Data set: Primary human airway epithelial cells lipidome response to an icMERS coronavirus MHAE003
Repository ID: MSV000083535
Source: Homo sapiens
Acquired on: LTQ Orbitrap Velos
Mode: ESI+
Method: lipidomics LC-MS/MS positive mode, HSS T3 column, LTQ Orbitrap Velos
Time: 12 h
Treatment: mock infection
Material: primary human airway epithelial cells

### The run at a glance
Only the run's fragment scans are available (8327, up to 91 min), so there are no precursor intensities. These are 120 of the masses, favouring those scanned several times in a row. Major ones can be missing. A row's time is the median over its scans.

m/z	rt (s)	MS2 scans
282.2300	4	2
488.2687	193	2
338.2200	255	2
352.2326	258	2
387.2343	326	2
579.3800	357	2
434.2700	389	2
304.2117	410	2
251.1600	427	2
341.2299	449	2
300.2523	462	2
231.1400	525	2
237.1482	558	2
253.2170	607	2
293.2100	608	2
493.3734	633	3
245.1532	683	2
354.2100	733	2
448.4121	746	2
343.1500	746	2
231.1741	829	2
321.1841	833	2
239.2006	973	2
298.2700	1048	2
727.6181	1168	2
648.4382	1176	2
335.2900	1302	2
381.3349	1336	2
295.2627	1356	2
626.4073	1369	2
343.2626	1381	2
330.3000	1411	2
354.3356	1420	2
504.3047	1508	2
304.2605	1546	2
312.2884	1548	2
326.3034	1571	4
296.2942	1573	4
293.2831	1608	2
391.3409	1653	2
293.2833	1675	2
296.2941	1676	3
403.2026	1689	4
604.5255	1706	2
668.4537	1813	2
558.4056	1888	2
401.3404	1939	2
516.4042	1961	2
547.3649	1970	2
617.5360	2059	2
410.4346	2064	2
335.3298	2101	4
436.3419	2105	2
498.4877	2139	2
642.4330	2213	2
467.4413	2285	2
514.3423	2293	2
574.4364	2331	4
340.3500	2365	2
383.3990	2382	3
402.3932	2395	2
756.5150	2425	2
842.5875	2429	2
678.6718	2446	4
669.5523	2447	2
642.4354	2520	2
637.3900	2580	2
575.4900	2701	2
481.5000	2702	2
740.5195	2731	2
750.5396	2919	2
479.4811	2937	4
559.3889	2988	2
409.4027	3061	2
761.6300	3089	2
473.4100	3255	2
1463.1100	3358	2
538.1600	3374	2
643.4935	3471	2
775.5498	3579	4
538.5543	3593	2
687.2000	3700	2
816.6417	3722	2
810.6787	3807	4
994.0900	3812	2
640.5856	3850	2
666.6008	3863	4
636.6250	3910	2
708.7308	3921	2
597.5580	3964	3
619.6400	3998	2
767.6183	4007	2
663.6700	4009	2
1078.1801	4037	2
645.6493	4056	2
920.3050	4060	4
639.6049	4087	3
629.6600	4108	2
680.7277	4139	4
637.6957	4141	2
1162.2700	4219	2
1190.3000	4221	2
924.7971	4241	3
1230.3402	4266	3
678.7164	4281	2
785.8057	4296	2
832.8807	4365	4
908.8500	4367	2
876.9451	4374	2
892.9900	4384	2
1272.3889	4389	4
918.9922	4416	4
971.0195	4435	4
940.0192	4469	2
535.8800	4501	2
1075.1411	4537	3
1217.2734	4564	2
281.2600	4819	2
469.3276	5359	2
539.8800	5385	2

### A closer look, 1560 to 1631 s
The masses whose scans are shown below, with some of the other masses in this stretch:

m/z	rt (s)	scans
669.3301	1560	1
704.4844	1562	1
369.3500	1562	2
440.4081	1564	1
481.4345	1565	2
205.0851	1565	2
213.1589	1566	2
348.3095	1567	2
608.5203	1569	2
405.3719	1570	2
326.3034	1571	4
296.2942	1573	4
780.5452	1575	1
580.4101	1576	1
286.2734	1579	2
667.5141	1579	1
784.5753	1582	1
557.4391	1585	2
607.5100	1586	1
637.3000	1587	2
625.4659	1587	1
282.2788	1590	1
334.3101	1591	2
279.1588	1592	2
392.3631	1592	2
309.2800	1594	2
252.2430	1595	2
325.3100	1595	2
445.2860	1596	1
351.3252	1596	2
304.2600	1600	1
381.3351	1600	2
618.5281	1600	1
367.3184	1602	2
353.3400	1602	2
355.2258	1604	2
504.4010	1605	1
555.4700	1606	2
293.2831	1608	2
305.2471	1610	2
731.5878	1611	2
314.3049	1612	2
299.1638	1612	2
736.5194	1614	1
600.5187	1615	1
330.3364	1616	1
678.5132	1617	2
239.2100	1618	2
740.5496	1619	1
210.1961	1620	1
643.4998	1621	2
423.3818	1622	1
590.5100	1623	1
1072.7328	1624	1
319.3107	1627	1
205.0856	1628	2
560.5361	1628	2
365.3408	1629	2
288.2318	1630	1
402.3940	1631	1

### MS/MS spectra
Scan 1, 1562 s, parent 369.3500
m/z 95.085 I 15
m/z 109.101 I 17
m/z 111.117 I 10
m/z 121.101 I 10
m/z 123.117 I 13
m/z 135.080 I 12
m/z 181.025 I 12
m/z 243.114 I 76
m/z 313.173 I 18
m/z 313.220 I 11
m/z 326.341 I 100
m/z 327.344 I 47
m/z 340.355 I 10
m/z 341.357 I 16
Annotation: Fragments with one fitting formula: 123.117 C9H15+, 121.101 C9H13+, 111.117 C8H15+, 109.101 C8H13+, 95.085 C7H11+. No confident formula. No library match.

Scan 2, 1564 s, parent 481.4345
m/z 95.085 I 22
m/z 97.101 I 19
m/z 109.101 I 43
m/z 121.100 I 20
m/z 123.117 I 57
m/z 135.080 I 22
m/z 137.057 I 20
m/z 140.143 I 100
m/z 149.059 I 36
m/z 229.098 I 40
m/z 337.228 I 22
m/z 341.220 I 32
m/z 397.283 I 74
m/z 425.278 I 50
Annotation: Fragments with one fitting formula: 140.143 C9H18N+, 123.117 C9H15+, 121.100 C9H13+, 109.101 C8H13+, 97.101 C7H13+, 95.085 C7H11+. No confident formula. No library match.

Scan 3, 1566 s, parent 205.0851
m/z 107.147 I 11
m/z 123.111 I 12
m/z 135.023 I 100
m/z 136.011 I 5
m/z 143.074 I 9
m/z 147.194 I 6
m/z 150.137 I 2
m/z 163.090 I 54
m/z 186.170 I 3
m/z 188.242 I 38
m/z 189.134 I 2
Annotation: Best ion formula, uncertain: C12H13O3+. Some main peaks are unassigned, so the spectrum may be mixed.

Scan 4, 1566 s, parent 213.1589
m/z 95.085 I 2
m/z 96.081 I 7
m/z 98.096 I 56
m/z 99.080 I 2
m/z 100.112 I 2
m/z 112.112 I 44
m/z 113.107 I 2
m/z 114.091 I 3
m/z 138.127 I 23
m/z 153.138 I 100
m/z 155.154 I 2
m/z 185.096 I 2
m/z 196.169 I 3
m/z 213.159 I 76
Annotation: C11H21N2O2+; most likely C11H20N2O2 as [M+H]+. No structure assigned.
Peak formulas, by exact mass:
- 213.159 C11H21N2O2+ (precursor)
- 153.138 C9H17N2+
- 138.127 C9H16N+
- 112.112 C7H14N+
- 98.096 C6H12N+
- 96.081 C6H10N+

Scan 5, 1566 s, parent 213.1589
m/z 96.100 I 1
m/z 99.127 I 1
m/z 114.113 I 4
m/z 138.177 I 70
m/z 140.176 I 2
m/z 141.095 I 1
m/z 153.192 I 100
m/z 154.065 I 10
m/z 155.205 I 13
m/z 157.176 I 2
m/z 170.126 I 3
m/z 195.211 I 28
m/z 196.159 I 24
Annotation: The ion is C11H21N2O2+. This scan alone may not settle the call. Some main peaks are unassigned, so the spectrum may be mixed.

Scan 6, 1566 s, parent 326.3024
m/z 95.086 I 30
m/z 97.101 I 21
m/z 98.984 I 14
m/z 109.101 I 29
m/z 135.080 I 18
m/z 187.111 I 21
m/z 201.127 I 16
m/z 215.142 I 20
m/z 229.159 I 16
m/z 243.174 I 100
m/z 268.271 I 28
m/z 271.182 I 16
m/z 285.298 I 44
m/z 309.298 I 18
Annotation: Fragments with one fitting formula: 109.101 C8H13+, 97.101 C7H13+, 95.086 C7H11+. No confident formula. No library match.

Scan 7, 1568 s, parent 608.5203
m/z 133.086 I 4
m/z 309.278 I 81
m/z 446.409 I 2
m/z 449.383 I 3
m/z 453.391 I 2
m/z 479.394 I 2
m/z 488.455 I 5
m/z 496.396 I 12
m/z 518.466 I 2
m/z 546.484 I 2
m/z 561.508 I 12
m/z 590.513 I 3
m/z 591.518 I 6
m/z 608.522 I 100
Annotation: Reads as inorganic or metal-containing ion. This scan alone may not settle the call.

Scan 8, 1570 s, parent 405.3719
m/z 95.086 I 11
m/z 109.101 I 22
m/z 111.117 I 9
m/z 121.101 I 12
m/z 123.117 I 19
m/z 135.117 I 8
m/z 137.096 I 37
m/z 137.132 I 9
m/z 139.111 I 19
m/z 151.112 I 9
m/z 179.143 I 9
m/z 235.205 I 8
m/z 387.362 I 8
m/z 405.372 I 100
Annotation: Best ion formula, uncertain: C27H49O2+.
Peak formulas, by exact mass:
- 405.372 C27H49O2+ (precursor)
- 387.362 C27H47O+
- 235.205 C16H27O+
- 179.143 C12H19O+
- 151.112 C10H15O+
- 139.111 C9H15O+
- 137.132 C10H17+
- 137.096 C9H13O+
- 135.117 C10H15+
- 123.117 C9H15+
- 121.101 C9H13+
- 111.117 C8H15+
- 109.101 C8H13+
- 95.086 C7H11+

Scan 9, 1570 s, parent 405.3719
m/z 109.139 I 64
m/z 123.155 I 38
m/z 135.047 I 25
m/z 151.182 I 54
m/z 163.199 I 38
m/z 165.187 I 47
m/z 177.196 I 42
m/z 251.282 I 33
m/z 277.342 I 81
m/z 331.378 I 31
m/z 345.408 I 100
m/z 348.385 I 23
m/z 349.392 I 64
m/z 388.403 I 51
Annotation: Best ion formula, uncertain: C27H49O2+. This scan alone may not settle the call. Some main peaks are unassigned, so the spectrum may be mixed.

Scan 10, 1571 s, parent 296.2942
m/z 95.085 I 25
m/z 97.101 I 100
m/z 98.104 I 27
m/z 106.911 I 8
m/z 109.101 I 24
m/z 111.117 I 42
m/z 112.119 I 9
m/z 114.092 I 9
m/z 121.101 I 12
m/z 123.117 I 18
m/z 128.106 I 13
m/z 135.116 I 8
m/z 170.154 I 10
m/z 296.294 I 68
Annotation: A weak lead: FA 19:1 amide, C19H37NO, [M+H]+.
Peak formulas, by exact mass:
- 296.294 C19H38NO+ (precursor)
- 170.154 C10H20NO+
- 135.116 C10H15+
- 128.106 C7H14NO+
- 123.117 C9H15+
- 121.101 C9H13+
- 114.092 C6H12NO+
- 111.117 C8H15+
- 109.101 C8H13+
- 97.101 C7H13+
- 95.085 C7H11+

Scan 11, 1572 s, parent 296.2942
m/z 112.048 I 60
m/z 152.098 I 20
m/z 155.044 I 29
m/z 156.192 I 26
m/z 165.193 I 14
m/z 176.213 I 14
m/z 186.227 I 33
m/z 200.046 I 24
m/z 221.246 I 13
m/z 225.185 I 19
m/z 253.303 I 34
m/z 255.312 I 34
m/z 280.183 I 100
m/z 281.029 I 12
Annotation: The ion is C19H38NO+. This scan alone may not settle the call. Some main peaks are unassigned, so the spectrum may be mixed.

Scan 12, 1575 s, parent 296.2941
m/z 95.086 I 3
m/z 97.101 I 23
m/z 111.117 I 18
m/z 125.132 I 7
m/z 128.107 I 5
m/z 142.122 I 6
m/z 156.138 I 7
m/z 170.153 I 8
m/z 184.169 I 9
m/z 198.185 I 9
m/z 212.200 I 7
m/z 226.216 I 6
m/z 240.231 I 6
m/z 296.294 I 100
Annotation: C19H38NO+; most likely C19H37NO as [M+H]+. No structure assigned.
Peak formulas, by exact mass:
- 296.294 C19H38NO+ (precursor)
- 240.231 C15H30NO+
- 226.216 C14H28NO+
- 212.200 C13H26NO+
- 198.185 C12H24NO+
- 184.169 C11H22NO+
- 170.153 C10H20NO+
- 156.138 C9H18NO+
- 142.122 C8H16NO+
- 128.107 C7H14NO+
- 125.132 C9H17+
- 111.117 C8H15+
- 97.101 C7H13+
- 95.086 C7H11+

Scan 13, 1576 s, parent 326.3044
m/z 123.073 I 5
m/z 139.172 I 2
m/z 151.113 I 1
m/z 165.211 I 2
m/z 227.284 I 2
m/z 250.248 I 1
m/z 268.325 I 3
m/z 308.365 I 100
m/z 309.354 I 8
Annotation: The ion is C20H40NO2+. Some main peaks are unassigned, so the spectrum may be mixed.

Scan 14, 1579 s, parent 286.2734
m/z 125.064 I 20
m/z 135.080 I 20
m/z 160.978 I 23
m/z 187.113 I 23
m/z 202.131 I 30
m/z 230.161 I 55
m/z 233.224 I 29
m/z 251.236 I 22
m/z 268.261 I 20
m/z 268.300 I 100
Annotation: The ion is C17H36NO2+.

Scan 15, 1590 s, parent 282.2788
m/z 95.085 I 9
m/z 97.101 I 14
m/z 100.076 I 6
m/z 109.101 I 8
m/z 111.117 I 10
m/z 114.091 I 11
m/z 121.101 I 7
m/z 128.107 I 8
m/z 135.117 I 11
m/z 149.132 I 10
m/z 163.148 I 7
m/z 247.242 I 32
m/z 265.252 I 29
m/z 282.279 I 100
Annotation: FA 18:1 amide, C18H35NO, [M+H]+ (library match). Belongs to fatty acid amide.
Peak formulas, by exact mass:
- 282.279 C18H36NO+ (precursor)
- 265.252 C18H33O+
- 247.242 C18H31+
- 149.132 C11H17+
- 135.117 C10H15+
- 128.107 C7H14NO+
- 121.101 C9H13+
- 114.091 C6H12NO+
- 111.117 C8H15+
- 109.101 C8H13+
- 100.076 C5H10NO+
- 97.101 C7H13+
- 95.085 C7H11+

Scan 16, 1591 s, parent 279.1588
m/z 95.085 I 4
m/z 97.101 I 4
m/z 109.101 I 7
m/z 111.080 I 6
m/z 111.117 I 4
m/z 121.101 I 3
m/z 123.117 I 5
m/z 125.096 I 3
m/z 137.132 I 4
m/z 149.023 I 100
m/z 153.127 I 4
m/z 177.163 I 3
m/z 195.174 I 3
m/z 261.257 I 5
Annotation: C16H23O4+; most likely C16H22O4 as [M+H]+. No structure assigned. Likely class: Benzene and substituted derivatives.
Peak formulas, by exact mass:
- 153.127 C10H17O+
- 149.023 C8H5O3+
- 123.117 C9H15+
- 111.080 C7H11O+
- 109.101 C8H13+
- 95.085 C7H11+
Structure candidates for C16H22O4 [M+H]+, most likely first:
- Dibutyl phthalate, CCCCOC(=O)c1ccccc1C(=O)OCCCC, p=27%
- Diisobutyl phthalate, CC(C)COC(=O)c1ccccc1C(=O)OCC(C)C, p=10%
- MEHP, CCCCC(CC)COC(=O)c1ccccc1C(=O)O, p=10%
- Octyl hydrogen phthalate, CCCCCCCCOC(=O)c1ccccc1C(=O)O, p=8%
- di-sec-butyl phthalate, CCC(C)OC(=O)c1ccccc1C(=O)OC(C)CC, p=4%
- something else, p=41%

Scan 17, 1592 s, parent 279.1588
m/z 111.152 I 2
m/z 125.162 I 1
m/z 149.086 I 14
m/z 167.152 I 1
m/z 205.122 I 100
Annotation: The ion is C16H23O4+.
Peak formulas, by exact mass:
- 205.122 C13H17O2+

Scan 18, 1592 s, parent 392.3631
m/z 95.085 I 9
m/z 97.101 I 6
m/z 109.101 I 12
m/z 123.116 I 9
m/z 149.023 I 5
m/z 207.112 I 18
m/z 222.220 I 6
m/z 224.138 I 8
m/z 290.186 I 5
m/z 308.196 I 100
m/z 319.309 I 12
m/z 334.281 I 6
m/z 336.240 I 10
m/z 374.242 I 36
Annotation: Best ion formula, uncertain: C24H46N3O+. This scan alone may not settle the call. Some main peaks are unassigned, so the spectrum may be mixed.

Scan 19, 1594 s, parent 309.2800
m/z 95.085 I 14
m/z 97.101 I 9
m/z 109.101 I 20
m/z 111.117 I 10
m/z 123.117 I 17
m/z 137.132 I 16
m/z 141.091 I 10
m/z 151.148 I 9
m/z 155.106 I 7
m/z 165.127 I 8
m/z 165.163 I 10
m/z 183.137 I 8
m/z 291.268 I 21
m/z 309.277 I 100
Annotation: The ion is C20H37O2+.
Peak formulas, by exact mass:
- 309.277 C20H37O2+ (precursor)
- 291.268 C20H35O+
- 183.137 C11H19O2+
- 165.163 C12H21+
- 165.127 C11H17O+
- 155.106 C9H15O2+
- 151.148 C11H19+
- 141.091 C8H13O2+
- 137.132 C10H17+
- 123.117 C9H15+
- 111.117 C8H15+
- 109.101 C8H13+
- 97.101 C7H13+
- 95.085 C7H11+

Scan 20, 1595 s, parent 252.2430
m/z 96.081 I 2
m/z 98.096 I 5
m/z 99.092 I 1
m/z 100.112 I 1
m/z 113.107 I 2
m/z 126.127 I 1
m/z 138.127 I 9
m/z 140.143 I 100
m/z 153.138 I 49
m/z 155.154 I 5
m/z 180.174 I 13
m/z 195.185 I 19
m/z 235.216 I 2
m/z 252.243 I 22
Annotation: C15H30N3+; most likely C15H29N3 as [M+H]+. No structure assigned.
Peak formulas, by exact mass:
- 252.243 C15H30N3+ (precursor)
- 195.185 C12H23N2+
- 180.174 C12H22N+
- 155.154 C9H19N2+
- 153.138 C9H17N2+
- 140.143 C9H18N+
- 138.127 C9H16N+
- 98.096 C6H12N+

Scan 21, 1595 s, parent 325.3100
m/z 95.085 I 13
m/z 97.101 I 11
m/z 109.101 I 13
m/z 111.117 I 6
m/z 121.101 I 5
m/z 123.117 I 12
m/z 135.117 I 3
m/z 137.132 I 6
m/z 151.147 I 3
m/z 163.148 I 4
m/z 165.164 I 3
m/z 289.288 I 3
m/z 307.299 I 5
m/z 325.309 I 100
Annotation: C21H41O2+; most likely C21H40O2 as [M+H]+. No structure assigned.
Peak formulas, by exact mass:
- 325.309 C21H41O2+ (precursor)
- 307.299 C21H39O+
- 289.288 C21H37+
- 165.164 C12H21+
- 163.148 C12H19+
- 151.147 C11H19+
- 137.132 C10H17+
- 135.117 C10H15+
- 123.117 C9H15+
- 121.101 C9H13+
- 111.117 C8H15+
- 109.101 C8H13+
- 97.101 C7H13+
- 95.085 C7H11+

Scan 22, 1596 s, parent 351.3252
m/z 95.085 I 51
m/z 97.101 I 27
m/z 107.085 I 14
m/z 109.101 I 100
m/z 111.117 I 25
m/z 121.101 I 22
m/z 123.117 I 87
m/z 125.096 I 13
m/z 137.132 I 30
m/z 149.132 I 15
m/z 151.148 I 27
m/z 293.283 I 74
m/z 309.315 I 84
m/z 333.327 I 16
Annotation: The ion is C23H43O2+.
Peak formulas, by exact mass:
- 309.315 C21H41O+
- 293.283 C20H37O+
- 151.148 C11H19+
- 149.132 C11H17+
- 137.132 C10H17+
- 125.096 C8H13O+
- 123.117 C9H15+
- 121.101 C9H13+
- 111.117 C8H15+
- 109.101 C8H13+
- 107.085 C8H11+
- 97.101 C7H13+
- 95.085 C7H11+

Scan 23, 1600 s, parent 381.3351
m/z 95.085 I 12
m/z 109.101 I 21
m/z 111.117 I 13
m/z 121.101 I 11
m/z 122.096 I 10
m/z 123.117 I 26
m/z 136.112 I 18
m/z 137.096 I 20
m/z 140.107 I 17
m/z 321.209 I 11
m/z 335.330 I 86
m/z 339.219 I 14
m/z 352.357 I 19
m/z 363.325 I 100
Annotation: The ion is C24H45O3+.
Peak formulas, by exact mass:
- 363.325 C24H43O2+
- 335.330 C23H43O+
- 137.096 C9H13O+
- 123.117 C9H15+
- 121.101 C9H13+
- 111.117 C8H15+
- 109.101 C8H13+
- 95.085 C7H11+

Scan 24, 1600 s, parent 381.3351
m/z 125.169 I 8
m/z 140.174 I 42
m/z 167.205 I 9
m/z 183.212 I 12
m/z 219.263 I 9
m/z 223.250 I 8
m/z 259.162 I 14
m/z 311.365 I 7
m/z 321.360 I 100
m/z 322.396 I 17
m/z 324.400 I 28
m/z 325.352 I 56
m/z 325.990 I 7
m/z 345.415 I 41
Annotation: The ion is C24H45O3+. This scan alone may not settle the call. Some main peaks are unassigned, so the spectrum may be mixed.

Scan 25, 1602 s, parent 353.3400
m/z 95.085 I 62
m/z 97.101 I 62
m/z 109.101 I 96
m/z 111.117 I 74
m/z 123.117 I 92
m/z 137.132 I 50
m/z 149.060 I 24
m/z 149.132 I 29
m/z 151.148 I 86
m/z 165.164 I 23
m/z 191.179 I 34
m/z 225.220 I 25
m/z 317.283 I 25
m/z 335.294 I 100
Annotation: C23H45O2+; most likely C23H44O2 as [M+H]+. No structure assigned.
Peak formulas, by exact mass:
- 225.220 C15H29O+
- 191.179 C14H23+
- 165.164 C12H21+
- 151.148 C11H19+
- 149.132 C11H17+
- 137.132 C10H17+
- 123.117 C9H15+
- 111.117 C8H15+
- 109.101 C8H13+
- 97.101 C7H13+
- 95.085 C7H11+

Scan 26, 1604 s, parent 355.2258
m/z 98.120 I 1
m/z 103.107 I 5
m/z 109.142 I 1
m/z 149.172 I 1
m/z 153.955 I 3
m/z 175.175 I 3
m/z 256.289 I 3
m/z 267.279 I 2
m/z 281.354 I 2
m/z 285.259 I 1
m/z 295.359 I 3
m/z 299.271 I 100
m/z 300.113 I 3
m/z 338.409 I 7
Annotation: Best ion formula, uncertain: C23H31O3+. This scan alone may not settle the call. Some main peaks are unassigned, so the spectrum may be mixed.

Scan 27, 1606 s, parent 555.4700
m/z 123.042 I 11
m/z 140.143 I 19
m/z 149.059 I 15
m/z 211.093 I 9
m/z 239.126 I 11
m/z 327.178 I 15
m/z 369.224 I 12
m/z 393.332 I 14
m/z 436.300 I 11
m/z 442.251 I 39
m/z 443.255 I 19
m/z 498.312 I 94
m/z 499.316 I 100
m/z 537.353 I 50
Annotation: Fragments with one fitting formula: 140.143 C9H18N+. No confident formula. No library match.

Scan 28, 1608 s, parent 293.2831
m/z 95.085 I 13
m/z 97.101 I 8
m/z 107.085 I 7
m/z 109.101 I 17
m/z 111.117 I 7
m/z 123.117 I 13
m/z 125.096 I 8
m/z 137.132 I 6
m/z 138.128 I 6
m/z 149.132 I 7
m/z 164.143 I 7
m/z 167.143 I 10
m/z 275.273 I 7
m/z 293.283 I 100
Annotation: The ion is C20H37O+.
Peak formulas, by exact mass:
- 293.283 C20H37O+ (precursor)
- 275.273 C20H35+
- 167.143 C11H19O+
- 149.132 C11H17+
- 137.132 C10H17+
- 125.096 C8H13O+
- 123.117 C9H15+
- 111.117 C8H15+
- 109.101 C8H13+
- 107.085 C8H11+
- 97.101 C7H13+
- 95.085 C7H11+

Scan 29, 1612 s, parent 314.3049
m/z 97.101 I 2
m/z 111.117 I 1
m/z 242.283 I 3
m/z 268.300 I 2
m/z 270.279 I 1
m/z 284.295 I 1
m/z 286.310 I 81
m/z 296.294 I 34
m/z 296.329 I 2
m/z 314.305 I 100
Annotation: C19H40NO2+; most likely C19H39NO2 as [M+H]+. No structure assigned.
Peak formulas, by exact mass:
- 314.305 C19H40NO2+ (precursor)
- 296.294 C19H38NO+
- 286.310 C18H40NO+

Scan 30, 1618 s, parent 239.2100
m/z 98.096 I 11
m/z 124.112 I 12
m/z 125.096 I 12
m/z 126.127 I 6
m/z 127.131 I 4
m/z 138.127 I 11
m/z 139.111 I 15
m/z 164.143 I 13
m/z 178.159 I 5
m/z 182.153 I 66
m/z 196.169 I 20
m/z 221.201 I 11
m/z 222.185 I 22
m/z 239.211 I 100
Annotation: The ion is C14H27N2O+.
Peak formulas, by exact mass:
- 239.211 C14H27N2O+ (precursor)
- 222.185 C14H24NO+
- 221.201 C14H25N2+
- 196.169 C12H22NO+
- 182.153 C11H20NO+
- 178.159 C12H20N+
- 164.143 C11H18N+
- 139.111 C9H15O+
- 138.127 C9H16N+
- 126.127 C8H16N+
- 125.096 C8H13O+
- 124.112 C8H14N+
- 98.096 C6H12N+

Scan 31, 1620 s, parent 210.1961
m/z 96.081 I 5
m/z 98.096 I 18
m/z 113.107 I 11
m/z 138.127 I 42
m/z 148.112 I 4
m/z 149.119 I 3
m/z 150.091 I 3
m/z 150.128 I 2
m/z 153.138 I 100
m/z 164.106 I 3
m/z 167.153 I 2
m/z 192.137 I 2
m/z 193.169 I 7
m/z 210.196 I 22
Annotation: C12H24N3+; most likely C12H23N3 as [M+H]+. No structure assigned.
Peak formulas, by exact mass:
- 210.196 C12H24N3+ (precursor)
- 193.169 C12H21N2+
- 153.138 C9H17N2+
- 138.127 C9H16N+
- 113.107 C6H13N2+
- 98.096 C6H12N+
- 96.081 C6H10N+

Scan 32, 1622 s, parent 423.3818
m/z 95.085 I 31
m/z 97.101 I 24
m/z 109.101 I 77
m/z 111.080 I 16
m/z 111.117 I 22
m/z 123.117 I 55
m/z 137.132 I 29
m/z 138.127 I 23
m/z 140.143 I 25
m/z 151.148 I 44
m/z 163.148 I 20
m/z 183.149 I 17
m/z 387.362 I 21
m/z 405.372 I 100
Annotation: The ion is C27H51O3+.
Peak formulas, by exact mass:
- 405.372 C27H49O2+
- 387.362 C27H47O+
- 163.148 C12H19+
- 151.148 C11H19+
- 137.132 C10H17+
- 123.117 C9H15+
- 111.117 C8H15+
- 111.080 C7H11O+
- 109.101 C8H13+
- 97.101 C7H13+
- 95.085 C7H11+

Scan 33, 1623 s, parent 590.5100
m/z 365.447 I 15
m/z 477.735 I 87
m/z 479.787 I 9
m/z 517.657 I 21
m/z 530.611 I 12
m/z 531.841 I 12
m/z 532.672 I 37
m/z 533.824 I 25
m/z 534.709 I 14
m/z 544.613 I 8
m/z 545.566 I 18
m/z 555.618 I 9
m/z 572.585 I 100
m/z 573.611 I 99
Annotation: Reads as inorganic or metal-containing ion.

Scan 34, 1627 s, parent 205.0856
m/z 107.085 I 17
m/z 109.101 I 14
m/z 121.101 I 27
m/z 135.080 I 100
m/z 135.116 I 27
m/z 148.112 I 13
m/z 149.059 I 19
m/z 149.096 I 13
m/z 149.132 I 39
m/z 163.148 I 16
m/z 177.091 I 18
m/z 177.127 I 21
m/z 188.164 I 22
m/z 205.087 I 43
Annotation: The ion is C12H13O3+.
Peak formulas, by exact mass:
- 205.087 C12H13O3+ (precursor)
- 177.091 C11H13O2+
- 149.096 C10H13O+
- 149.059 C9H9O2+
- 135.080 C9H11O+
- 121.101 C9H13+
- 107.085 C8H11+

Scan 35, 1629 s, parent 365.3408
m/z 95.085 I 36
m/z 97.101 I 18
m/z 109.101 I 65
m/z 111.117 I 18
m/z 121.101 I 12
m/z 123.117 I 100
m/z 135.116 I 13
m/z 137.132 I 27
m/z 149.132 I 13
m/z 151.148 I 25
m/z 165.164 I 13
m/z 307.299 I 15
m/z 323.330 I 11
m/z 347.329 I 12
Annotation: C24H45O2+; most likely C24H44O2 as [M+H]+. No structure assigned.
Peak formulas, by exact mass:
- 347.329 C24H43O+
- 323.330 C22H43O+
- 307.299 C21H39O+
- 165.164 C12H21+
- 151.148 C11H19+
- 149.132 C11H17+
- 137.132 C10H17+
- 135.116 C10H15+
- 123.117 C9H15+
- 121.101 C9H13+
- 111.117 C8H15+
- 109.101 C8H13+
- 97.101 C7H13+
- 95.085 C7H11+

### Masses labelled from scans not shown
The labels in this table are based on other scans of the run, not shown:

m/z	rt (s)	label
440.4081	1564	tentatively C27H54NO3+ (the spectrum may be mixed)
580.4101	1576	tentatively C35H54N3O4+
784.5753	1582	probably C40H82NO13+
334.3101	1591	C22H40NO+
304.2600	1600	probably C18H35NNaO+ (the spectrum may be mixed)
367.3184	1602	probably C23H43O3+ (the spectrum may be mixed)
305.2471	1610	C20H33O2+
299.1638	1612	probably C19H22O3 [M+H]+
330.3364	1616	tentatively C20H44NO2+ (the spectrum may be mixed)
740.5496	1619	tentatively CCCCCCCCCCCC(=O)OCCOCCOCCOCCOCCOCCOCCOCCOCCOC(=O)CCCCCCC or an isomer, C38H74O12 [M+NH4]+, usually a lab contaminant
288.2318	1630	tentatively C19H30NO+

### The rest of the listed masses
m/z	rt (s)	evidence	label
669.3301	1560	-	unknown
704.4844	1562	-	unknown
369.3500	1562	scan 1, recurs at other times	unknown (perhaps background, or a peak's tail)
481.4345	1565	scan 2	unknown
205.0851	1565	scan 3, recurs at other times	tentatively C12H13O3+ (the spectrum may be mixed) (perhaps background, or a peak's tail)
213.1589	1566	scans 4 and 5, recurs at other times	probably C11H20N2O2 [M+H]+ (perhaps background, or a peak's tail)
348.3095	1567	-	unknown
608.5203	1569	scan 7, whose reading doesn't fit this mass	unknown
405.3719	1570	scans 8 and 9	tentatively C27H49O2+
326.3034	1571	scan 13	probably C20H40NO2+ (the spectrum may be mixed)
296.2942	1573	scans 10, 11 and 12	tentatively FA 19:1 amide, C19H37NO [M+H]+, usually a lab contaminant
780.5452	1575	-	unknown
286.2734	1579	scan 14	probably C17H36NO2+
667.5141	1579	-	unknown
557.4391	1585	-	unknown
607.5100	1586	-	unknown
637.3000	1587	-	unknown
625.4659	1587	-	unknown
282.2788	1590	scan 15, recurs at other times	putatively FA 18:1 amide, C18H35NO [M+H]+, usually a lab contaminant (perhaps background, or a peak's tail)
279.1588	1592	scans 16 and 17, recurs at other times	probably C16H22O4 [M+H]+ (perhaps background, or a peak's tail)
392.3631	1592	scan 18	tentatively C24H46N3O+ (the spectrum may be mixed)
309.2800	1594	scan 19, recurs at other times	C20H37O2+ (perhaps background, or a peak's tail)
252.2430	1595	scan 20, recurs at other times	probably C15H29N3 [M+H]+ (perhaps background, or a peak's tail)
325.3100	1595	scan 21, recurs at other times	probably C21H40O2 [M+H]+ (perhaps background, or a peak's tail)
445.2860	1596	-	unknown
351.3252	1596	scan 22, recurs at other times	C23H43O2+ (perhaps background, or a peak's tail)
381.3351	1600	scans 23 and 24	C24H45O3+
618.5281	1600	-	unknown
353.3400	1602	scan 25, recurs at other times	probably C23H44O2 [M+H]+ (perhaps background, or a peak's tail)
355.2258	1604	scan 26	tentatively C23H31O3+ (the spectrum may be mixed)
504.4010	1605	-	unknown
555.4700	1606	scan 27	unknown
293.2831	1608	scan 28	C20H37O+
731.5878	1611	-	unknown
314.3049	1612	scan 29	probably C19H39NO2 [M+H]+
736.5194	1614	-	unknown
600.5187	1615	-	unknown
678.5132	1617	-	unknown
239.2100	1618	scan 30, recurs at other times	C14H27N2O+ (perhaps background, or a peak's tail)
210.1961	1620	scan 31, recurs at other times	probably C12H23N3 [M+H]+ (perhaps background, or a peak's tail)
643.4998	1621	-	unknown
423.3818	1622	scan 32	C27H51O3+
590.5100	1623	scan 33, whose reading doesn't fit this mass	unknown
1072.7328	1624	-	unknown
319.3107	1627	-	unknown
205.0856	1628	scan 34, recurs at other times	C12H13O3+ (perhaps background, or a peak's tail)
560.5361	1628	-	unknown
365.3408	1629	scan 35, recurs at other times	probably C24H44O2 [M+H]+ (perhaps background, or a peak's tail)
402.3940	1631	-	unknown